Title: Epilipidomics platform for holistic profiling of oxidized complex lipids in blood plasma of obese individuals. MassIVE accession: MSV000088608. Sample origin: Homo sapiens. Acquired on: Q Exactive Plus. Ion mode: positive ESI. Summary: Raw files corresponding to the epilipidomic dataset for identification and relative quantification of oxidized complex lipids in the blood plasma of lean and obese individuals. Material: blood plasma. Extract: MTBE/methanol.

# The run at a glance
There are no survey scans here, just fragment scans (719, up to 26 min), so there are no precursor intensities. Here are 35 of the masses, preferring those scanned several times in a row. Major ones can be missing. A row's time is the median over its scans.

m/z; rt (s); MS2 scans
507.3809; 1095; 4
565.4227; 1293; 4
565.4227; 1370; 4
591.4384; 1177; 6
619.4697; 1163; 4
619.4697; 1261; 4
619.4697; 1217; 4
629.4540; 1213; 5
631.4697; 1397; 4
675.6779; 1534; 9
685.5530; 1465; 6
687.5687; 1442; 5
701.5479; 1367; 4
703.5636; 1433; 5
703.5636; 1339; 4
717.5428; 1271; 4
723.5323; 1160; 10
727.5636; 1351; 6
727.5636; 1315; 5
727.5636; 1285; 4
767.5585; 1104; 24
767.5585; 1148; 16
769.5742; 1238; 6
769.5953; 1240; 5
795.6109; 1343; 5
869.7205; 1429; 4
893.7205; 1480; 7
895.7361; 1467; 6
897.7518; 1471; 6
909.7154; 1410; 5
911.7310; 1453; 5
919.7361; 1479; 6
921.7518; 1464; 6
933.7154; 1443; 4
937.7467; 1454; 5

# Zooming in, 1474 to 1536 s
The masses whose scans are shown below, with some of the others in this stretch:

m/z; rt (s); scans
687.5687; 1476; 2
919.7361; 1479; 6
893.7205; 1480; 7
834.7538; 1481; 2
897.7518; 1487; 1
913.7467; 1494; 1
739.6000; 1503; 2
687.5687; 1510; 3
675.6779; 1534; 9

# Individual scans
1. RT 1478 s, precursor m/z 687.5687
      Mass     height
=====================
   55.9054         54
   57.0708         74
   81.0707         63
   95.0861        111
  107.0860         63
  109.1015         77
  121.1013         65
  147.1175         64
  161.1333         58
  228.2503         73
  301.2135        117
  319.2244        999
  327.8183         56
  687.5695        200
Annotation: Ion formula probably C45H76NaO3+.

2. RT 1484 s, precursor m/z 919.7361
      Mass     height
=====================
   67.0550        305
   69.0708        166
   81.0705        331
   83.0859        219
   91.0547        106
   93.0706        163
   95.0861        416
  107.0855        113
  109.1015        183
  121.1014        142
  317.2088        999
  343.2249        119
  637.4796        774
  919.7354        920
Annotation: The ion is C57H100NaO7+. Class: Glycerolipids.
Peak formulas, by exact mass:
67.0550: C5H7+
69.0708: C5H9+
81.0705: C6H9+
83.0859: C6H11+
91.0547: C7H7+
93.0706: C7H9+
95.0861: C7H11+
107.0855: C8H11+
109.1015: C8H13+
121.1014: C9H13+
343.2249: C20H32NaO3+
919.7354: C57H100NaO7+ (precursor)

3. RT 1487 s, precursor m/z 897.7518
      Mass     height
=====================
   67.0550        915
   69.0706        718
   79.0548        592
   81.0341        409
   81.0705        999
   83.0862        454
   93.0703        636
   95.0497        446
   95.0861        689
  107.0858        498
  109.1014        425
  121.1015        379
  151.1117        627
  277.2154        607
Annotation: Ion formula probably C57H101O7+.
Peak formulas, by exact mass:
67.0550: C5H7+
69.0706: C5H9+
79.0548: C6H7+
81.0341: C5H5O+
81.0705: C6H9+
83.0862: C6H11+
93.0703: C7H9+
95.0497: C6H7O+
95.0861: C7H11+
107.0858: C8H11+
109.1014: C8H13+
121.1015: C9H13+
151.1117: C10H15O+

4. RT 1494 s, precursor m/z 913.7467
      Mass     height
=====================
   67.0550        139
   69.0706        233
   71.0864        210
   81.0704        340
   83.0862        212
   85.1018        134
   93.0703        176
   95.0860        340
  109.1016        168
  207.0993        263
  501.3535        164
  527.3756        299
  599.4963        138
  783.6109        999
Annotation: Fragments with one fitting formula: 109.1016 C8H13+, 95.0860 C7H11+, 93.0703 C7H9+, 85.1018 C6H13+, 83.0862 C6H11+, 81.0704 C6H9+, 69.0706 C5H9+.

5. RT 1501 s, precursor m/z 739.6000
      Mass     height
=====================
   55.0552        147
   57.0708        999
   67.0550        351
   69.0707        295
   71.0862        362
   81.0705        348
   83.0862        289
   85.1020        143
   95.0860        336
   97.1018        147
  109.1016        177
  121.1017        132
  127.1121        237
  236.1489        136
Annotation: Fragments with one fitting formula: 127.1121 C8H15O+, 121.1017 C9H13+, 109.1016 C8H13+, 97.1018 C7H13+, 95.0860 C7H11+, 85.1020 C6H13+, 83.0862 C6H11+, 81.0705 C6H9+, 71.0862 C5H11+, 67.0550 C5H7+.

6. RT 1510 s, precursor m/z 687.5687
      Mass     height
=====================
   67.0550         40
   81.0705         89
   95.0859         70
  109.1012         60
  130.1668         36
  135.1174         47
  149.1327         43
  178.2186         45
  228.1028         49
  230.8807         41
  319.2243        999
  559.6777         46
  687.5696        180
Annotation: Ion formula probably C45H76NaO3+.

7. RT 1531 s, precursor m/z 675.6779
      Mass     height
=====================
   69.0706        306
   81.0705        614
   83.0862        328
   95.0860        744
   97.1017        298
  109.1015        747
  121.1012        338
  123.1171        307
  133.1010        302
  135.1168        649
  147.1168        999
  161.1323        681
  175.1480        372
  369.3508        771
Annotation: Fragments with one fitting formula: 123.1171 C9H15+, 109.1015 C8H13+, 97.1017 C7H13+, 95.0860 C7H11+, 83.0862 C6H11+, 81.0705 C6H9+, 69.0706 C5H9+.

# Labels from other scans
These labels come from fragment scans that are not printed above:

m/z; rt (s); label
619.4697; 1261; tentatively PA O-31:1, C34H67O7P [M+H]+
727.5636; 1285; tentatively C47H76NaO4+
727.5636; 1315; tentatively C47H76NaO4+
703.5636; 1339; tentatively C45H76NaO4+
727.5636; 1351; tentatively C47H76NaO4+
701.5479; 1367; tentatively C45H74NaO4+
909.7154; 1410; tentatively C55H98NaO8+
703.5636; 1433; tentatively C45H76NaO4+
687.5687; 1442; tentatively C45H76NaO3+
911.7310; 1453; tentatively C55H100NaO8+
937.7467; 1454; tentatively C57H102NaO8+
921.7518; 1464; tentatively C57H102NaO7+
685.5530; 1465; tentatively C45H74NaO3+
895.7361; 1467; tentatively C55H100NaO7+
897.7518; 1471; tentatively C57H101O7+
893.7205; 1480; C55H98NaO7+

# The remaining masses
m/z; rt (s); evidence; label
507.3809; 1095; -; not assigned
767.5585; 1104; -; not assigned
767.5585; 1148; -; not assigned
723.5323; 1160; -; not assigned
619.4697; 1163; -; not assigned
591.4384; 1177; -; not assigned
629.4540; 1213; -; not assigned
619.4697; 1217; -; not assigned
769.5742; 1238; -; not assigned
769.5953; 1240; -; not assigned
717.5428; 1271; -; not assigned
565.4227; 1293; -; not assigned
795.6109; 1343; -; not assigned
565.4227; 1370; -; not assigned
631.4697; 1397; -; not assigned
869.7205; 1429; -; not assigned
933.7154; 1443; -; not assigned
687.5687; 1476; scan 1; tentatively C45H76NaO3+
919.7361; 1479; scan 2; C57H100NaO7+
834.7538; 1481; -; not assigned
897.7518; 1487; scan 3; tentatively C57H101O7+
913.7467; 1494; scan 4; not assigned
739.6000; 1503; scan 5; not assigned
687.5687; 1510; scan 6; tentatively C45H76NaO3+
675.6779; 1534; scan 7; not assigned